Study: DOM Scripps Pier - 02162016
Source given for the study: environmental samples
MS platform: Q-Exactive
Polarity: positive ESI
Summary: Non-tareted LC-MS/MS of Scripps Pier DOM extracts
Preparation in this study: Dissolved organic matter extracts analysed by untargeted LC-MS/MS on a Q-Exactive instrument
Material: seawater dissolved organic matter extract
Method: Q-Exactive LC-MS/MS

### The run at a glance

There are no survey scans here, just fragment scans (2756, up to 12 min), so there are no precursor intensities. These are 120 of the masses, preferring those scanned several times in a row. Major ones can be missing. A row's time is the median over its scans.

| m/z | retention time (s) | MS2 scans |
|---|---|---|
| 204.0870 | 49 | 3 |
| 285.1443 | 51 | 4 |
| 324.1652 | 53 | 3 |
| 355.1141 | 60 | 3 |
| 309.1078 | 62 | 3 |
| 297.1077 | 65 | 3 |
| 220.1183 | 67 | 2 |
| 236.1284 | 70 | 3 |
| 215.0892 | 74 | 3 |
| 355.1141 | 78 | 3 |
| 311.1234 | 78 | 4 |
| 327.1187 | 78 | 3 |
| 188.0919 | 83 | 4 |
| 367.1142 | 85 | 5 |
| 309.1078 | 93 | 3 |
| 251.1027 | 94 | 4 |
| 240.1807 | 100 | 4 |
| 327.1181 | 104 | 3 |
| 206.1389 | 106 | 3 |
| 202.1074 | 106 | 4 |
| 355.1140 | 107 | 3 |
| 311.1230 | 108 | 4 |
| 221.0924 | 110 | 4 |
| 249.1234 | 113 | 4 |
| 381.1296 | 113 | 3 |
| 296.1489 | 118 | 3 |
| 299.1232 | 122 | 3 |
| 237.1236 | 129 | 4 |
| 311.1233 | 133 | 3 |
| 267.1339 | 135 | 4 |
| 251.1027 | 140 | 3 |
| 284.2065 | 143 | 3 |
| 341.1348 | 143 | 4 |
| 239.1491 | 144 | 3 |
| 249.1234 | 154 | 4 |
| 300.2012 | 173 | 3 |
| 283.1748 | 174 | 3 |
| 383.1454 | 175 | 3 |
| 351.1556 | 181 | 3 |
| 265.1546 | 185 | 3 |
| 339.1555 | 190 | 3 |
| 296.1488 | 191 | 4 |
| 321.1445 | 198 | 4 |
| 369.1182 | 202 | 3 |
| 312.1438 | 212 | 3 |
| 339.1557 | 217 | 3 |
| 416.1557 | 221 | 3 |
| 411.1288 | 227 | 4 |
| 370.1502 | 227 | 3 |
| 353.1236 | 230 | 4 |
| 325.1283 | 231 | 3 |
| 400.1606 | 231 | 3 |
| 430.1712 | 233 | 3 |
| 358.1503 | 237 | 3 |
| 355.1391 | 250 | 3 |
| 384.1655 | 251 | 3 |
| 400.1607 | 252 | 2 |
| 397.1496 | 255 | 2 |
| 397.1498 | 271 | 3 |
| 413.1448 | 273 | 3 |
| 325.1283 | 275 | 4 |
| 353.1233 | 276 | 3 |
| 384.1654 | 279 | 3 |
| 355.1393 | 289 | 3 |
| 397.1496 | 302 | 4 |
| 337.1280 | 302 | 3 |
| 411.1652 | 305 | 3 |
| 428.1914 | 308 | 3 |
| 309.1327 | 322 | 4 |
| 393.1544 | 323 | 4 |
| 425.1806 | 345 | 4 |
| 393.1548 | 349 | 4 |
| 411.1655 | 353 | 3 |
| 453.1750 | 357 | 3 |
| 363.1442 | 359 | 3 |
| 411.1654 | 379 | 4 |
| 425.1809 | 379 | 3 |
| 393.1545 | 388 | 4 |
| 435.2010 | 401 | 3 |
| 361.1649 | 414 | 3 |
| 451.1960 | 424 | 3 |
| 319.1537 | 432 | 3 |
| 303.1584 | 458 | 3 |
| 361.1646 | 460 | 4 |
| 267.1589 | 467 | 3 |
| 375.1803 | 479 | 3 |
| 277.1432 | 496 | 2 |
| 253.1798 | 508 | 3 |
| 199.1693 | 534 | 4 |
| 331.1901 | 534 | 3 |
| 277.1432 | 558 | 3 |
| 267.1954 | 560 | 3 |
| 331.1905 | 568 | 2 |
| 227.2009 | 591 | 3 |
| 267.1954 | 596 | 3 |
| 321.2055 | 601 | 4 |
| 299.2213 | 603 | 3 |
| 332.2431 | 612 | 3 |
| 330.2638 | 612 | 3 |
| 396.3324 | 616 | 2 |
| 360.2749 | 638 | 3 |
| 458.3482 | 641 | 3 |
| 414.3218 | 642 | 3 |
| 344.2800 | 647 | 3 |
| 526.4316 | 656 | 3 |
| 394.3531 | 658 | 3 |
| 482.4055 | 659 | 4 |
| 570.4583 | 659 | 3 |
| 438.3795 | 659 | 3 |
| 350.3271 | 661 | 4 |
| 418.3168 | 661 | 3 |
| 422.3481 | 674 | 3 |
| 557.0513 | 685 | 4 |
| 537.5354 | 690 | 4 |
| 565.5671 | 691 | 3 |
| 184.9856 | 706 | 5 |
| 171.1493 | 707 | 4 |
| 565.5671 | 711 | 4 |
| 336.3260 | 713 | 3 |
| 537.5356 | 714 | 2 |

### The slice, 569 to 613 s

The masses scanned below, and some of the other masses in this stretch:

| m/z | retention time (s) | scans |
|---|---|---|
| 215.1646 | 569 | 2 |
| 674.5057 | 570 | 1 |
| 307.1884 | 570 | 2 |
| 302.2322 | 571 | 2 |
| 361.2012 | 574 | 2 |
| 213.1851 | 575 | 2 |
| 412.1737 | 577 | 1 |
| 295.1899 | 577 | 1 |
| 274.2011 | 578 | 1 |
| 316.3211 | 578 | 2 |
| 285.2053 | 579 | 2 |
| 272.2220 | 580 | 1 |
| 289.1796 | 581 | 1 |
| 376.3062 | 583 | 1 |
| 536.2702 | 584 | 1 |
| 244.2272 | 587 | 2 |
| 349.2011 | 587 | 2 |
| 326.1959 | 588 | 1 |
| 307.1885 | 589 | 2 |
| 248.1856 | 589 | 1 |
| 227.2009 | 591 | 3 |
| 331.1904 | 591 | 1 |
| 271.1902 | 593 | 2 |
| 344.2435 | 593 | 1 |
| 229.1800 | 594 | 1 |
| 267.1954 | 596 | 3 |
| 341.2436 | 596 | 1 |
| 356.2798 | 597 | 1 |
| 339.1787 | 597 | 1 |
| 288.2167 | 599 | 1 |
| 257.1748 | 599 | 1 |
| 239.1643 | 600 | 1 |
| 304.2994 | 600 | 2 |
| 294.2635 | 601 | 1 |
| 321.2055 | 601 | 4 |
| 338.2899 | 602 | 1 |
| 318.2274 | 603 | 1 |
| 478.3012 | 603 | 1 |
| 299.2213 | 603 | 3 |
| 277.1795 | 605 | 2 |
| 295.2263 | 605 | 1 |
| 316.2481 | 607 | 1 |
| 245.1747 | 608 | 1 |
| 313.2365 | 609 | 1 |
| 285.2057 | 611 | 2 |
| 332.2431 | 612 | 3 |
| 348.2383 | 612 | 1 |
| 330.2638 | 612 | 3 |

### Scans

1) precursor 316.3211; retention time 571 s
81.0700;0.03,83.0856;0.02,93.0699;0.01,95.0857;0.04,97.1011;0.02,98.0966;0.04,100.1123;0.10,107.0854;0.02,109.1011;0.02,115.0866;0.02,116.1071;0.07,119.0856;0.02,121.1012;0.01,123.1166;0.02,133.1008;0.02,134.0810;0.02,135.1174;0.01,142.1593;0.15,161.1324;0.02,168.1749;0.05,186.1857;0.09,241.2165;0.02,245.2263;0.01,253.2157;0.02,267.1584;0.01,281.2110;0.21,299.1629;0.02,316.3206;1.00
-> Likely formula C19H41NO2 ([M+H]+, ion C19H42NO2+). A better scan would help confirm this. Confidence 0.90.
Candidates for C19H41NO2 [M+H]+, with the chance of each:
1-(dibutylamino)-3-octoxypropan-2-ol, CCCCCCCCOCC(O)CN(CCCC)CCCC (0.37)
other (0.63)

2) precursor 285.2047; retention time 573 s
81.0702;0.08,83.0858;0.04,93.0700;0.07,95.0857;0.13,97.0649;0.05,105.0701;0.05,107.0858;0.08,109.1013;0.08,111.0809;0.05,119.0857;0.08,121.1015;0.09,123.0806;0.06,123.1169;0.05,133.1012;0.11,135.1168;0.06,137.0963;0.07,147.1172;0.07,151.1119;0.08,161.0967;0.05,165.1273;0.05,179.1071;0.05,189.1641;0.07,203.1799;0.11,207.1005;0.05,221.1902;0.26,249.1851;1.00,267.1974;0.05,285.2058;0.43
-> Assigned product ions: 249.1851 C16H25O2+, 221.1902 C15H25O+, 203.1799 C15H23+, 95.0857 C7H11+. The ion is C16H29O4+. Confidence 1.00.

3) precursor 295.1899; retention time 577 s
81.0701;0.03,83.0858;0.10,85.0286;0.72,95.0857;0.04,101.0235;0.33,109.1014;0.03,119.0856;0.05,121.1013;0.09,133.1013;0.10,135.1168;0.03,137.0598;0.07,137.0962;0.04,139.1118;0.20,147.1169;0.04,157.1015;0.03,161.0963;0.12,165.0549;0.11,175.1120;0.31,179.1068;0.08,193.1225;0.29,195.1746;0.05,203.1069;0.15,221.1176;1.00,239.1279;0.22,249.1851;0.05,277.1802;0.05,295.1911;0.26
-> Peaks explained: 221.1176 C13H17O3+, 101.0235 C4H5O3+, 85.0286 C4H5O2+. Likely formula C17H26O4 ([M+H]+, ion C17H27O4+). Confidence 0.87.

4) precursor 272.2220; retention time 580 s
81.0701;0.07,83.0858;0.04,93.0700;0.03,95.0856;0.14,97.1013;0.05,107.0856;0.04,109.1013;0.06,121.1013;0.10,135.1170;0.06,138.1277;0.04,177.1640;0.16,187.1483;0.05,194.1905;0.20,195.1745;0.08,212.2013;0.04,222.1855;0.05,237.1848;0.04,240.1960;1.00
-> Assigned product ions: 240.1960 C14H26NO2+, 194.1905 C13H24N+, 177.1640 C13H21+, 95.0856 C7H11+. The ion is C15H30NO3+. Confidence 1.00.

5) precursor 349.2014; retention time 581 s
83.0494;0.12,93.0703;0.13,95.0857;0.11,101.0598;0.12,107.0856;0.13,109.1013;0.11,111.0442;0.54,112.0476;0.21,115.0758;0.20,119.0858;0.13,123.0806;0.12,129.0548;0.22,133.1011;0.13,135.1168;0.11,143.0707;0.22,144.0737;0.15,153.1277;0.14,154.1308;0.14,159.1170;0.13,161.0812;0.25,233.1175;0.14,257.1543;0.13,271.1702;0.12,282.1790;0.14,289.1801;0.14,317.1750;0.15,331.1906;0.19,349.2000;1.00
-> Fragment formulas: 331.1906 C20H27O4+, 161.0812 C7H13O4+, 143.0707 C7H11O3+, 129.0548 C6H9O3+, 115.0758 C6H11O2+, 111.0442 C6H7O2+. The ion is C20H29O5+. Confidence 1.00.

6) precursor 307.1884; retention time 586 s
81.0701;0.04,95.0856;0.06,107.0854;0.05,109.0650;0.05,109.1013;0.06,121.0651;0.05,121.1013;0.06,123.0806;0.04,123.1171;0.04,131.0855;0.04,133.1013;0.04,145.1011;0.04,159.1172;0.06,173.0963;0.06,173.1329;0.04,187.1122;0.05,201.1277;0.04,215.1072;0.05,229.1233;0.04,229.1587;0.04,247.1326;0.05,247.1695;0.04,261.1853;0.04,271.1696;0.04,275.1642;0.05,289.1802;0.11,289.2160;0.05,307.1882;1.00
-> Likely formula C16H28O4 ([M+Na]+, ion C16H28NaO4+). This ion alone may not settle the call. Confidence 0.76.

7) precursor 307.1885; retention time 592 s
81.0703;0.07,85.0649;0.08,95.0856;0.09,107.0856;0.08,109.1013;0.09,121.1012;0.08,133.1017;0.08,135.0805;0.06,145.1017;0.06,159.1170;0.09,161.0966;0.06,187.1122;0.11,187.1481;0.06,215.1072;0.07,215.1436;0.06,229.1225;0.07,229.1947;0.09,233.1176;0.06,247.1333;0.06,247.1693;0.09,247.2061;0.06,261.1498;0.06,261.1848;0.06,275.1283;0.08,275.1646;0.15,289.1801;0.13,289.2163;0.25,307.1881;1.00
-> Ion formula probably C16H28NaO4+. This ion alone may not settle the call. Confidence 0.74.

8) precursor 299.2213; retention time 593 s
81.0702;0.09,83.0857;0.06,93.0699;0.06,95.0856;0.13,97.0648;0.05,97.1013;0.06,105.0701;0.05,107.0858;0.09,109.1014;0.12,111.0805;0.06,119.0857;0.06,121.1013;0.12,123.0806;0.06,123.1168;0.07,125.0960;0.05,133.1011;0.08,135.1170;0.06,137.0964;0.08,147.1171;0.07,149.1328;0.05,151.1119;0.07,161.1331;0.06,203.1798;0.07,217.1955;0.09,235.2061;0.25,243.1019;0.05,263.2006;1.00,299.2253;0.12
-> Mass differences fit 2 H2O to 263.2006, CH2O2 + H2O to 235.2061. Peaks explained: 263.2006 C17H27O2+, 235.2061 C16H27O+, 121.1013 C9H13+, 95.0856 C7H11+. The ion is C17H31O4+. Confidence 1.00.

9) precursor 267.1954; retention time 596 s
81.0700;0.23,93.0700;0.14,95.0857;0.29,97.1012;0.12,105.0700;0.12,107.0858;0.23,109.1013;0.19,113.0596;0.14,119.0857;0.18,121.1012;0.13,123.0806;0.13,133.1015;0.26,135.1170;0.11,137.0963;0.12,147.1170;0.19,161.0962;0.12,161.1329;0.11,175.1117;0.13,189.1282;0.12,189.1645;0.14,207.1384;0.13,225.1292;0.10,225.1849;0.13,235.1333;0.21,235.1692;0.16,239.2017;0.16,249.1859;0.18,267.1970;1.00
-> Mass differences fit H2O to 249.1859, CO to 239.2017, CH4O to 235.1692, C2H2O to 225.1849. The ion is C16H27O3+. A better scan would help confirm this. Confidence 0.95.

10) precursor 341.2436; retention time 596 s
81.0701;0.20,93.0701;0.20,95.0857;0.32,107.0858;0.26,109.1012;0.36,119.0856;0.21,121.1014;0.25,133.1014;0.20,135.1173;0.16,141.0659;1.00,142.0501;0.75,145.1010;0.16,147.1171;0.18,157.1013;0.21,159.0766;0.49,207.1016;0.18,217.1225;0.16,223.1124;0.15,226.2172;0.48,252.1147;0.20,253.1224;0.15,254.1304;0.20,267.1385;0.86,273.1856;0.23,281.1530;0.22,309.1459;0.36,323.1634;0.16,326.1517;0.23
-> Ion formula probably C18H33N2O4+. Confidence 0.57.

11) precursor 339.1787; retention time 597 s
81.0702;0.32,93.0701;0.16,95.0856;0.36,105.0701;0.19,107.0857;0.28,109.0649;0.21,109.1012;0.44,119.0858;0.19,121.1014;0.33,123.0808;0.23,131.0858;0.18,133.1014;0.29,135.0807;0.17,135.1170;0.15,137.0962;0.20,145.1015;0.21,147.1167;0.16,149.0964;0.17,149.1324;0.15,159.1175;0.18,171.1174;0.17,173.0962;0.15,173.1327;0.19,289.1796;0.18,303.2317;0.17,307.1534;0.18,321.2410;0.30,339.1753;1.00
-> Mass differences fit CH4O to 307.1534. Low-mass fragments fit 133.1014 C10H13+, 121.1014 C9H13+, 109.1012 C8H13+, 95.0856 C7H11+, 81.0702 C6H9+. No confident formula. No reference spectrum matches.

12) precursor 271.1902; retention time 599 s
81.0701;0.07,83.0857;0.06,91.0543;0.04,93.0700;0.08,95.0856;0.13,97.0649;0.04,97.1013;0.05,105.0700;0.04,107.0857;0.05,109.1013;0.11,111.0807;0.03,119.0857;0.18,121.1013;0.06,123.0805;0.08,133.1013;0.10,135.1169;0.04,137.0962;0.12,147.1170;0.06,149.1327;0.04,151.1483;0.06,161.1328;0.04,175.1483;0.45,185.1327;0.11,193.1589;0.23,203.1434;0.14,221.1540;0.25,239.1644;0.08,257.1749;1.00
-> Fragment formulas: 257.1749 C14H25O4+, 221.1540 C14H21O2+, 175.1483 C13H19+. A weak lead: FA 14:2;O2 methyl ester, C15H26O4, [M+H]+. Confidence 0.55.

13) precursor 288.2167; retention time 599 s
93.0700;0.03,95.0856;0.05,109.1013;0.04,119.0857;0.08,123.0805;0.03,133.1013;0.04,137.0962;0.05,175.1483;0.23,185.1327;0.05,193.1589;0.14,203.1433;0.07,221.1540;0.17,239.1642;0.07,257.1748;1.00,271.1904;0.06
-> Peaks explained: 257.1748 C14H25O4+, 221.1540 C14H21O2+, 175.1483 C13H19+. The ion is C15H30NO4+. Confidence 1.00.

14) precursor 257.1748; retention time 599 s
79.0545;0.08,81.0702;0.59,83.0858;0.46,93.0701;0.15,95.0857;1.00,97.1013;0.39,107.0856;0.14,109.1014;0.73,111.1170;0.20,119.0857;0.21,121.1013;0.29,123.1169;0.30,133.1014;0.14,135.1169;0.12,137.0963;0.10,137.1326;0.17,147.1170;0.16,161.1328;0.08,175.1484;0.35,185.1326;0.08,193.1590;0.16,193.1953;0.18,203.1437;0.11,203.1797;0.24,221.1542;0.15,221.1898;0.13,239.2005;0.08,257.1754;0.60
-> Fragment formulas: 175.1484 C13H19+, 109.1014 C8H13+, 97.1013 C7H13+, 95.0857 C7H11+, 83.0858 C6H11+, 81.0702 C6H9+. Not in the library, but it fragments like Dodecanedioic acid (O=C(O)CCCCCCCCCCC(=O)O) offset by +26.0157 = +C2H2. 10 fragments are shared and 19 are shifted. So [M+H]+ of C14H24O4. Treat the relationship as a lead only.

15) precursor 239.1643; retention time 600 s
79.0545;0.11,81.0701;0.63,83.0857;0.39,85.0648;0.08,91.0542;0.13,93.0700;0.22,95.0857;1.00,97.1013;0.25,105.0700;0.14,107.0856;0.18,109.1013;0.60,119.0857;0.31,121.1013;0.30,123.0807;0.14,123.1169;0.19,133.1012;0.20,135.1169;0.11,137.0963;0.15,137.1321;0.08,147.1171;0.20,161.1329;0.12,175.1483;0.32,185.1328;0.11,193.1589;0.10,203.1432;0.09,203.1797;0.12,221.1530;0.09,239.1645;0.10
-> Comes out with scan 14, and the two masses fit one molecule, C14H24O4, as [M+H]+ there and [M+H-H2O]+ here. So this ion is probably C14H23O3+.

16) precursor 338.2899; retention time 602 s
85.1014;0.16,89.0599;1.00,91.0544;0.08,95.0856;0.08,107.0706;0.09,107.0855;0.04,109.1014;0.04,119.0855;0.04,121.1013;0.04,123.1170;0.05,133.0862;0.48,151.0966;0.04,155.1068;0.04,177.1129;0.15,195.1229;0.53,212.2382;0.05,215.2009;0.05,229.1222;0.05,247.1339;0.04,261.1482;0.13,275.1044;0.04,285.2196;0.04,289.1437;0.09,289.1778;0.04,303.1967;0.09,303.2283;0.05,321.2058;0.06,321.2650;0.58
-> Fragment formulas: 321.2650 C17H37O5+, 195.1229 C8H19O5+, 85.1014 C6H13+. [M+NH4]+ of C17H36O5; a weak lead is 2-[2-[2-(2-nonoxyethoxy)ethoxy]ethoxy]ethanol, CCCCCCCCCOCCOCCOCCOCCO or something close to it. Confidence 0.51.
Candidates for C17H36O5 [M+NH4]+, with the chance of each:
2-[2-[2-(2-nonoxyethoxy)ethoxy]ethoxy]ethanol, CCCCCCCCCOCCOCCOCCOCCO (0.34)
other (0.66)

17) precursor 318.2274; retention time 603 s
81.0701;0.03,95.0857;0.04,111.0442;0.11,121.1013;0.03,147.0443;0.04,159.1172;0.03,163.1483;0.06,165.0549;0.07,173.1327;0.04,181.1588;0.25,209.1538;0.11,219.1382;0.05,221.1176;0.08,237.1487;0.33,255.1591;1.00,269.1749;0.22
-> Fragments: 269.1749 C15H25O4+, 255.1591 C14H23O4+, 237.1487 C14H21O3+, 209.1538 C13H21O2+, 181.1588 C12H21O+, 111.0442 C6H7O2+. Likely formula C16H28O5 ([M+NH4]+, ion C16H32NO5+). Confidence 0.98.

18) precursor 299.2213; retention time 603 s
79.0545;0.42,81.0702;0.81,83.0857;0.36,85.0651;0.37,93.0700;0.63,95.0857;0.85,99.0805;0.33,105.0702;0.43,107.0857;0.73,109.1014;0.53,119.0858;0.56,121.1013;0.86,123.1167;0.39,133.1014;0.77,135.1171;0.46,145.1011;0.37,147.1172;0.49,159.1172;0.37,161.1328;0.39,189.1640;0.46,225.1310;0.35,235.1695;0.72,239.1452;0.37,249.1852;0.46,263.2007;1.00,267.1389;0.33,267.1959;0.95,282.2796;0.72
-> Mass differences fit CH4O to 267.1959, 2 H2O to 263.2007. The ion is C17H31O4+. A better scan would help confirm this. Confidence 0.91.

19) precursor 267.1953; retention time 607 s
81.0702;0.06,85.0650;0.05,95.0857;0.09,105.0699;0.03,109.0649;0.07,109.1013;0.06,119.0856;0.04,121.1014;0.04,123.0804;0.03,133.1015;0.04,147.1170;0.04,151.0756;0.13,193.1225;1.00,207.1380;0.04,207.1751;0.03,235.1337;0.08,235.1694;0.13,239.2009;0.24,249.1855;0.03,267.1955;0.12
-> The ion is C16H27O3+. May be an in-source fragment. Confidence 1.00.

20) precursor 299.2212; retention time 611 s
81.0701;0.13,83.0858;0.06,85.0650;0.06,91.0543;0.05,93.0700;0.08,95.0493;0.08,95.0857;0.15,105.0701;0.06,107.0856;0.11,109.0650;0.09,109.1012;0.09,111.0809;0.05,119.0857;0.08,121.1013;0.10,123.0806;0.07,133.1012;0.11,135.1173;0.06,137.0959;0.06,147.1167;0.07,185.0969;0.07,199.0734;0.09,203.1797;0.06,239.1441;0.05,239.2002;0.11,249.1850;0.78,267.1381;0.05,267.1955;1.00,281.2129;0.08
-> Mass differences fit CH4O to 267.1955, C2H4O2 to 239.2002. Peaks explained: 267.1955 C16H27O3+, 249.1850 C16H25O2+, 95.0857 C7H11+. Likely formula C17H30O4 ([M+H]+, ion C17H31O4+). Confidence 0.96.

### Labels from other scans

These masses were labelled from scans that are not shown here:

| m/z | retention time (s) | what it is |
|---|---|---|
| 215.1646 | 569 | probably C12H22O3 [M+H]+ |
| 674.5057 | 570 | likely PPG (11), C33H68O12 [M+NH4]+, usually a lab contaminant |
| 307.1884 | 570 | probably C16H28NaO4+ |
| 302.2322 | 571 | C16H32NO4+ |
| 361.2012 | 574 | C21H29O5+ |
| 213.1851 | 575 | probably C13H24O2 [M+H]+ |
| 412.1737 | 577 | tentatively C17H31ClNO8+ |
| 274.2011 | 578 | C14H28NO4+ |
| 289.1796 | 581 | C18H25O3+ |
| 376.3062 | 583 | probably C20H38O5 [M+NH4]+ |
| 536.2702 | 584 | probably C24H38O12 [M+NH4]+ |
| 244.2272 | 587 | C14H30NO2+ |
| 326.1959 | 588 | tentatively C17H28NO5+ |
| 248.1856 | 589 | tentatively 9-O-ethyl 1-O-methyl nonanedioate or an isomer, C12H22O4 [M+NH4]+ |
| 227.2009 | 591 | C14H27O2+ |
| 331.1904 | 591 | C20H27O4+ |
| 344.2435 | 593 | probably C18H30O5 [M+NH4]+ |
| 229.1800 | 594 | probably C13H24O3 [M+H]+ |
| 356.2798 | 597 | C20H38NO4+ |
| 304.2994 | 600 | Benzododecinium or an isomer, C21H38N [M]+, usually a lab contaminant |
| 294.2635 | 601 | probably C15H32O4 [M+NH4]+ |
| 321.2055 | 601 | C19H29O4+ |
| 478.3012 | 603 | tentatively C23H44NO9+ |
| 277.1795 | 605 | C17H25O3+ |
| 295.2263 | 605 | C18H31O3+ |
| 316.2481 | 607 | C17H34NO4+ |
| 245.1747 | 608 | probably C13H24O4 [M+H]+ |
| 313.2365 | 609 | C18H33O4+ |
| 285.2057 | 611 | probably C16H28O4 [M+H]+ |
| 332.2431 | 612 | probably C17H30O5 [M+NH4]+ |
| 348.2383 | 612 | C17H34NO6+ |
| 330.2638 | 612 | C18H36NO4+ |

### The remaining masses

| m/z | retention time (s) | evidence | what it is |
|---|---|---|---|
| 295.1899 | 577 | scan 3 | probably C17H26O4 [M+H]+ |
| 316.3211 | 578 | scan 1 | probably C19H41NO2 [M+H]+ |
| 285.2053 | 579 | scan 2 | C16H29O4+ |
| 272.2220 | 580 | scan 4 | C15H30NO3+ |
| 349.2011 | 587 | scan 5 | C20H29O5+ |
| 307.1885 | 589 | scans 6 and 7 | probably C16H28O4 [M+Na]+ |
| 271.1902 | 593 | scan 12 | tentatively FA 14:2;O2 methyl ester, C15H26O4 [M+H]+ |
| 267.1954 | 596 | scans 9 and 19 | probably C16H27O3+ |
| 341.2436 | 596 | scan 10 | tentatively C18H33N2O4+ |
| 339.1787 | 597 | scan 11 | unassigned |
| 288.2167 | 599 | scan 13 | C15H30NO4+ |
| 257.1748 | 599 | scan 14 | probably C14H24O4 [M+H]+ |
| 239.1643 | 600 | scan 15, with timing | probably [M+H-H2O]+ of the molecule that gives 257.1748 (C14H24O4) |
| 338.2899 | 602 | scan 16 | tentatively 2-[2-[2-(2-nonoxyethoxy)ethoxy]ethoxy]ethanol or an isomer, C17H36O5 [M+NH4]+, usually a lab contaminant |
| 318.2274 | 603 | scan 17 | probably C16H28O5 [M+NH4]+ |
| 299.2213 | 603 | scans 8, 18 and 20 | probably C17H30O4 [M+H]+ |

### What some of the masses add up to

- At 599 s, 2 masses probably come from one molecule, C14H24O4: 257.1748 [M+H]+ and 239.1643 [M+H-H2O]+.